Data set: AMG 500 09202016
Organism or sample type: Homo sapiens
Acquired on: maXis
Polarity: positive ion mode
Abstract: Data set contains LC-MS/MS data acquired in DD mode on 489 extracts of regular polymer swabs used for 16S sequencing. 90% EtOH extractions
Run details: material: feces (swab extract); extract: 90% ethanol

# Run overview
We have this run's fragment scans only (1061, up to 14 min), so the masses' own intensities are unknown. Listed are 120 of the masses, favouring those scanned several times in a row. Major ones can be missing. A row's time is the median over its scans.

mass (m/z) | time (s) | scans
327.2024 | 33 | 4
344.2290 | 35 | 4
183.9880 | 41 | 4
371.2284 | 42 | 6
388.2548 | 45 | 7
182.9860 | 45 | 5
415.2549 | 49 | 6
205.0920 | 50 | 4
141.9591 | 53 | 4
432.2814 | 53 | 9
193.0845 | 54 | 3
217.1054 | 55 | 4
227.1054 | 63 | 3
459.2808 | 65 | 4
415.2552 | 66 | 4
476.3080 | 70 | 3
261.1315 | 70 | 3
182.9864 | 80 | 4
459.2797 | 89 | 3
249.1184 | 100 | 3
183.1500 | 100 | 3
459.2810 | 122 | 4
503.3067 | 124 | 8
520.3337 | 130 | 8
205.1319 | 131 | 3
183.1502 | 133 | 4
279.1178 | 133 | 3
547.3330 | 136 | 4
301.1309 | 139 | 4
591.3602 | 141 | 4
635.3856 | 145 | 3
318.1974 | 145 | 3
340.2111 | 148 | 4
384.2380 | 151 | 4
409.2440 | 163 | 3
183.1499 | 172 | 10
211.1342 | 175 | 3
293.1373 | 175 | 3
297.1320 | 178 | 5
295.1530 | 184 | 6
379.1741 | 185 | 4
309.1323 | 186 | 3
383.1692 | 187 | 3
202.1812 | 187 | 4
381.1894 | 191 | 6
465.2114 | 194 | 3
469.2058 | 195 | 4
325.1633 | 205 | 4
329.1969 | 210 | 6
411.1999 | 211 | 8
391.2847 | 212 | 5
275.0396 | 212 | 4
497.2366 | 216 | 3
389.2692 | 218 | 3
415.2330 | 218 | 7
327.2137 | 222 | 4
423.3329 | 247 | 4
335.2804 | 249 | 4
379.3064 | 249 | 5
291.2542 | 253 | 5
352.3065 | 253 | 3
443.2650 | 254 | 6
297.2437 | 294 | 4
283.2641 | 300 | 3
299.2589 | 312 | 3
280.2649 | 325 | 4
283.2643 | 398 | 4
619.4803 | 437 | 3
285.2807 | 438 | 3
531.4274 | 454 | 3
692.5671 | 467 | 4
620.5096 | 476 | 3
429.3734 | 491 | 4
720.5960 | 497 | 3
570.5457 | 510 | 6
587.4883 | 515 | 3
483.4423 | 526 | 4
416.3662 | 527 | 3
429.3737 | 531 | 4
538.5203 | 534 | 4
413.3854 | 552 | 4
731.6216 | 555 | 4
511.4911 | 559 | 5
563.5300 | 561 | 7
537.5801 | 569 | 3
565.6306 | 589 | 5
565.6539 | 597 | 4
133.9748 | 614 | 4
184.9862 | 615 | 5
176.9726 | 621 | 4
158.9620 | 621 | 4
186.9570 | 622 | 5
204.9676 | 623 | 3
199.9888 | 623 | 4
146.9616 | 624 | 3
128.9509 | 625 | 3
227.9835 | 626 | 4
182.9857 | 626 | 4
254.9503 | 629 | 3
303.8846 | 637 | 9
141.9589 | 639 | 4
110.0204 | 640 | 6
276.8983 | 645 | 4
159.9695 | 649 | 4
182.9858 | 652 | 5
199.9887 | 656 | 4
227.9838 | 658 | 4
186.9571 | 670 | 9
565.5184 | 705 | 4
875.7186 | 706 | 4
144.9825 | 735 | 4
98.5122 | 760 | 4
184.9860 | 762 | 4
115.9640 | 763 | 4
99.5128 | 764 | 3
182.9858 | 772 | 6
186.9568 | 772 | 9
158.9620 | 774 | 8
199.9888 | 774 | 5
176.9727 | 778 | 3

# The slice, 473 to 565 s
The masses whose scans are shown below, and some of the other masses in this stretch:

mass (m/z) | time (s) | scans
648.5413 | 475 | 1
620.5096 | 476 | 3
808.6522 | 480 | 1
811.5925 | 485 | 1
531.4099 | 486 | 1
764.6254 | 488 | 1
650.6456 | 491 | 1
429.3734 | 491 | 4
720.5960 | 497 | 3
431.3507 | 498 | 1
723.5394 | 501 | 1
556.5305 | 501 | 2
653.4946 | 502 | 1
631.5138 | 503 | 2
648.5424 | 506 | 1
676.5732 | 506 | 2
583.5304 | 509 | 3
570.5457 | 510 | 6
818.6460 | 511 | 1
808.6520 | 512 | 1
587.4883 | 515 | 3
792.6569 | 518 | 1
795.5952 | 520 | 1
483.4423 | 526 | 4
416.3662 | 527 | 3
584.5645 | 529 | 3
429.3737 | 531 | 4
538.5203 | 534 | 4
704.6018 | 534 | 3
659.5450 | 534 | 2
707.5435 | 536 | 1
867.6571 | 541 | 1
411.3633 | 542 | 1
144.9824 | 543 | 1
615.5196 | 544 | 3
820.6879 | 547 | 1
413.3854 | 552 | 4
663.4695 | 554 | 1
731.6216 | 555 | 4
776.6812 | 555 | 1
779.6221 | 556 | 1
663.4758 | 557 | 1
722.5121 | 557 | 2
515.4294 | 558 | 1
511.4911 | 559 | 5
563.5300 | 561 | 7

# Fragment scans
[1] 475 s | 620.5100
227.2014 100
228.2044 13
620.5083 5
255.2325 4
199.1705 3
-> Tentatively CCCCCCCCCCCC(=O)OCCOCCOCCOCCOCCOC(=O)CCCCCCCCCCC or a related isomer (C34H66O8, [M+NH4]+).

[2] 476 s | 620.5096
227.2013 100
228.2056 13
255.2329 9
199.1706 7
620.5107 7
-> Tentatively CCCCCCCCCCCC(=O)OCCOCCOCCOCCOCCOC(=O)CCCCCCCCCCC or a related isomer (C34H66O8, [M+NH4]+).

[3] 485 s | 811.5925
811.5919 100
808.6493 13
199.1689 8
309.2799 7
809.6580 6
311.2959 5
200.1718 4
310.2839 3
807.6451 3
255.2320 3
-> No formula scored well. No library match.

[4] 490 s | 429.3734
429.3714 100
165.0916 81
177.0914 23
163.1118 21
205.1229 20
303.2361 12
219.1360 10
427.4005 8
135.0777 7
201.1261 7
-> Composition C29H49O2+; not identified further. Likely class: Prenol lipids. A better scan would help confirm this.

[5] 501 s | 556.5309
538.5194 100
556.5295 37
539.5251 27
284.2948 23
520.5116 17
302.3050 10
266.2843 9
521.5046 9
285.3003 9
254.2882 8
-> Mass differences fit H2O to 538.5194, 2 H2O to 520.5116. Probably Cer 34:0;O3, C34H69NO4, as [M+H]+.

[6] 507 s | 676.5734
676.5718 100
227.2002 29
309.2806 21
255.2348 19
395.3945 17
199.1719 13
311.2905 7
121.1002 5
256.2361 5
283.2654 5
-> Best ion formula, uncertain: C38H78NO8+. A better scan would help confirm this.

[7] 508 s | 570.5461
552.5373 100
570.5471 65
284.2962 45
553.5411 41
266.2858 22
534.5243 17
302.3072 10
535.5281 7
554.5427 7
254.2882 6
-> Mass differences fit H2O to 552.5373, 2 H2O to 534.5243. Tentatively the lipid Cer 35:0;O3 (C35H71NO4, [M+H]+).

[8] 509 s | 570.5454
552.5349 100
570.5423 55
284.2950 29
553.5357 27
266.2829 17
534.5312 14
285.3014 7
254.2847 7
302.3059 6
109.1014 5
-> Mass differences fit H2O to 552.5349. Tentatively the lipid Cer 35:0;O3 (C35H71NO4, [M+H]+).

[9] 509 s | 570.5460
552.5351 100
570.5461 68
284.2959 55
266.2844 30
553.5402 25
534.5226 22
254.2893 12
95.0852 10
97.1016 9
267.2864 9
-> Mass differences fit H2O to 552.5351. Tentatively the lipid Cer 35:0;O3 (C35H71NO4, [M+H]+).

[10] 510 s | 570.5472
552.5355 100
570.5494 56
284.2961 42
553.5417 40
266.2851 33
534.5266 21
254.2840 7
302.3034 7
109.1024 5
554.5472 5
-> Mass differences fit H2O to 552.5355, 2 H2O to 534.5266. Tentatively the lipid Cer 35:0;O3 (C35H71NO4, [M+H]+).

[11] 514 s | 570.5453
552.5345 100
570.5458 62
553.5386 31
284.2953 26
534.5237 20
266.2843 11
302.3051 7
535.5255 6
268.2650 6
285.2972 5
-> Mass differences fit H2O to 552.5345, 2 H2O to 534.5237. Tentatively the lipid Cer 35:0;O3 (C35H71NO4, [M+H]+).

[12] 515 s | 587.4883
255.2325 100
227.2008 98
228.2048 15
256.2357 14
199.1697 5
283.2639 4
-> Best ion formula, uncertain: C34H67O7+.

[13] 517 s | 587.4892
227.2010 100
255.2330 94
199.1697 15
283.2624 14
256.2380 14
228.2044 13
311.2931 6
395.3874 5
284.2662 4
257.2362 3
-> C34H67O7+; most likely C34H66O7 as [M+H]+. No structure assigned.
Possible structures for C34H66O7 [M+H]+ (probability):
  CCCCCCCCCCCCCC(=O)OCCOCCOCCOCCOC(=O)CCCCCCCCCCC (in silico), p=0.21
  none of these, p=0.79

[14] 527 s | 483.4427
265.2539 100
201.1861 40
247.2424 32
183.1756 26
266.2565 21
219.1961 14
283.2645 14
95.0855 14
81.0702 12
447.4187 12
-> Tentatively 12-dodecanoyloxyoctadecanoic acid, CCCCCCCCCCCC(=O)OC(CCCCCC)CCCCCCCCCCC(=O)O or a related isomer (C30H58O4, [M+H]+).
Possible structures for C30H58O4 [M+H]+ (probability):
  FAHFA 30:0, CCCCCCCCCCCC(=O)OC(CCCCCCCCC)CCCCCCCC(=O)O, p=0.10
  12-dodecanoyloxyoctadecanoic acid, CCCCCCCCCCCC(=O)OC(CCCCCC)CCCCCCCCCCC(=O)O, p=0.10
  10-dodecanoyloxyoctadecanoic acid, CCCCCCCCCCCC(=O)OC(CCCCCCCC)CCCCCCCCC(=O)O, p=0.04
  none of these, p=0.76

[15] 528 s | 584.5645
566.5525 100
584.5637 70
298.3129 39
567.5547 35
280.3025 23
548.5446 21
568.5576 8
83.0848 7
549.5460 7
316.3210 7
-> Mass differences fit H2O to 566.5525, 2 H2O to 548.5446. C36H74NO4+; most likely C36H73NO4 as [M+H]+. No structure assigned.

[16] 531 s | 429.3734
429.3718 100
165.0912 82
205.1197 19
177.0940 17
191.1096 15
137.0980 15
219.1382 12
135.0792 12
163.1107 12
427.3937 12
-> Composition C29H49O2+; not identified further. A better scan would help confirm this.

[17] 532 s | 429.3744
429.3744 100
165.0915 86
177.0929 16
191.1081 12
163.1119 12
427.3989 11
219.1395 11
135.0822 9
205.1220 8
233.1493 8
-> Composition C29H49O2+; not identified further. A better scan would help confirm this.

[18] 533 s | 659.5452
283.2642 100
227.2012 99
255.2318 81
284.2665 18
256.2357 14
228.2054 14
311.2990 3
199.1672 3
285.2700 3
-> Best ion formula, uncertain: C38H75O8+. Another ion of the same compound would help confirm this.

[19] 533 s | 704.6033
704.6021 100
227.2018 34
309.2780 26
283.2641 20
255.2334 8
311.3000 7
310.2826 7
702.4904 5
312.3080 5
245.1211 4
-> Best ion formula, uncertain: C40H82NO8+.

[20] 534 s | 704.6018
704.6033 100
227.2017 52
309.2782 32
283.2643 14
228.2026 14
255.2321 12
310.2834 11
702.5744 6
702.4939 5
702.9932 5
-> Tentative formulas, best first: C40H82NO8+, score 0.44. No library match.

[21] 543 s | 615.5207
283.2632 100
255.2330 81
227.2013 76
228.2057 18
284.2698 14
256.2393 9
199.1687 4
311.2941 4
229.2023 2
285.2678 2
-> Best ion formula, uncertain: C36H71O7+.
Possible structures for C36H70O7 [M+H]+ (probability):
  CCCCCCCCCCCCCCCC(=O)OCCOCCOCCOCCOC(=O)CCCCCCCCCCC, p=0.43
  none of these, p=0.57

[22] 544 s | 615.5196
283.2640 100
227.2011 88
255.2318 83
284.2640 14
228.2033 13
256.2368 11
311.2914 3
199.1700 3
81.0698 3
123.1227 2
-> Best ion formula, uncertain: C36H71O7+.
Possible structures for C36H70O7 [M+H]+ (probability):
  CCCCCCCCCCCCCCCC(=O)OCCOCCOCCOCCOC(=O)CCCCCCCCCCC, p=0.43
  none of these, p=0.57

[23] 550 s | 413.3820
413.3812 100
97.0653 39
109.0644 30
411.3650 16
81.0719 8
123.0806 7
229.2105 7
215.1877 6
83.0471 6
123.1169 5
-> Small ions: 123.1169 C9H15+, 97.0653 C6H9O+. No formula scored well. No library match.

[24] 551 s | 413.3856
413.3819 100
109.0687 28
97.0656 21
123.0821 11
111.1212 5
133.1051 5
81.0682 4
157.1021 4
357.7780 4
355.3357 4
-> Small ions: 157.1021 C12H13+, 97.0656 C6H9O+. No formula scored well. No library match.

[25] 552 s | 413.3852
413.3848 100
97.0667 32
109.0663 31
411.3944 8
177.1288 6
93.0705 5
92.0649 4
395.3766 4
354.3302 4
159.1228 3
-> Mass differences fit H2O to 395.3766. Small ions: 93.0705 C7H9+. No formula scored well. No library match.

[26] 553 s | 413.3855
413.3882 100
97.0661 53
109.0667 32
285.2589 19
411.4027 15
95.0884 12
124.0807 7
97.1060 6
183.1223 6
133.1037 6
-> No formula scored well. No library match.

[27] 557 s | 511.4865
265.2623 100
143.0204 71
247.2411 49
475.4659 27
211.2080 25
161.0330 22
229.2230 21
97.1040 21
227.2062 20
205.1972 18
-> Mass differences fit 2 H2O to 475.4659. No formula scored well. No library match.

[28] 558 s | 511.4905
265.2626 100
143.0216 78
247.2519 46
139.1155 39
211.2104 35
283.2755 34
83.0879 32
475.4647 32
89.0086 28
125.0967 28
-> Small ions: 125.0967 C8H13O+. No formula scored well. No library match.

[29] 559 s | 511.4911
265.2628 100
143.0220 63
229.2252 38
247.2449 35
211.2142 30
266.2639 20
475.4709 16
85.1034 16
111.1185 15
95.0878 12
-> Mass differences fit 2 H2O to 475.4709. No formula scored well. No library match.

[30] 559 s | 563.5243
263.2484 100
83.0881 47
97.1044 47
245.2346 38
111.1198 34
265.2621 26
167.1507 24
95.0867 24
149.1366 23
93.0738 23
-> Small ions: 95.0867 C7H11+. No formula scored well. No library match.

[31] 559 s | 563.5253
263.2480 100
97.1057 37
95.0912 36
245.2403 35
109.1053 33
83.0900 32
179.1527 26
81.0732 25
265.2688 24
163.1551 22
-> Small ions: 163.1551 C6H19N4O+. No formula scored well. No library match.

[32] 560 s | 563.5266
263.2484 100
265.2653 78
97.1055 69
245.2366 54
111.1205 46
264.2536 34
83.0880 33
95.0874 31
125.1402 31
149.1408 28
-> Small ions: 149.1408 C5H17N4O+. No formula scored well. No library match.

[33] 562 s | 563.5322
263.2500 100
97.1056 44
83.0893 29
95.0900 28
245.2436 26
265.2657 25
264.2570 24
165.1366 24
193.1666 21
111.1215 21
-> No formula scored well. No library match.

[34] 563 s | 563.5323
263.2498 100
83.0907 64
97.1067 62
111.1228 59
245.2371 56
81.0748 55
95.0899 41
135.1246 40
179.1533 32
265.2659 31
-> No formula scored well. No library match.

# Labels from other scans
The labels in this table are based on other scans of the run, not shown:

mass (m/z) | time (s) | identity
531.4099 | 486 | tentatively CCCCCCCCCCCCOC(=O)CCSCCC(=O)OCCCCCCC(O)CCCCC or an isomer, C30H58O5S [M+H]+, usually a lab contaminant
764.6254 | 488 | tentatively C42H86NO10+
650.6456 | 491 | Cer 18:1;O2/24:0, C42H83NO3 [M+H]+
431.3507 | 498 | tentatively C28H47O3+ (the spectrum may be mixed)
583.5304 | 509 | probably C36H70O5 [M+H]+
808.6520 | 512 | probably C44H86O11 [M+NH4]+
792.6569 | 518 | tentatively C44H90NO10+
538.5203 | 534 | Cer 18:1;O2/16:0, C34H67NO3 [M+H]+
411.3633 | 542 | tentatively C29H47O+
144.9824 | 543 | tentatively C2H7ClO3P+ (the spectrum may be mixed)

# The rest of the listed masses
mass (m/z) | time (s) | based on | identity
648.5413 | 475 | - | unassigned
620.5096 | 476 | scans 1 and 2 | tentatively CCCCCCCCCCCC(=O)OCCOCCOCCOCCOCCOC(=O)CCCCCCCCCCC or an isomer, C34H66O8 [M+NH4]+, usually a lab contaminant
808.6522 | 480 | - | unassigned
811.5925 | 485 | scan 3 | unassigned
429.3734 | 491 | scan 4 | probably C29H49O2+
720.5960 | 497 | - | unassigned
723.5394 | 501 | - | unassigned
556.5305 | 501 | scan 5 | likely Cer 34:0;O3, C34H69NO4 [M+H]+
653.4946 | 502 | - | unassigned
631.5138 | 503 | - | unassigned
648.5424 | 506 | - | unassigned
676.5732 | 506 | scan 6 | tentatively C38H78NO8+
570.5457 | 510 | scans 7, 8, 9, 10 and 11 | tentatively Cer 35:0;O3, C35H71NO4 [M+H]+
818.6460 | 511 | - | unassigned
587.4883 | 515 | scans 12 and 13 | probably C34H66O7 [M+H]+
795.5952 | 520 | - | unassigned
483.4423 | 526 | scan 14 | tentatively 12-dodecanoyloxyoctadecanoic acid or an isomer, C30H58O4 [M+H]+
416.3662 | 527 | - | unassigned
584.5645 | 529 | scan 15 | probably C36H73NO4 [M+H]+
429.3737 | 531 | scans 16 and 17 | probably C29H49O2+
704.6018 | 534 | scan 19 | tentatively C40H82NO8+
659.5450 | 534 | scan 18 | tentatively C38H75O8+
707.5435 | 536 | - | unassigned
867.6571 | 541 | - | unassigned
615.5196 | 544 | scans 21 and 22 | tentatively C36H71O7+
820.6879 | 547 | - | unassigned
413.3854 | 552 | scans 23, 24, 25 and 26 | unassigned
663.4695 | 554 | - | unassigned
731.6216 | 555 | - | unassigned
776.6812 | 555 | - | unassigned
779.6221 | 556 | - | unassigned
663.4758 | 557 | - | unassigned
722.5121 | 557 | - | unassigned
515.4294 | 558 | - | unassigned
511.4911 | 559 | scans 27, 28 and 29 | unassigned
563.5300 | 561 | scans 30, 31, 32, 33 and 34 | unassigned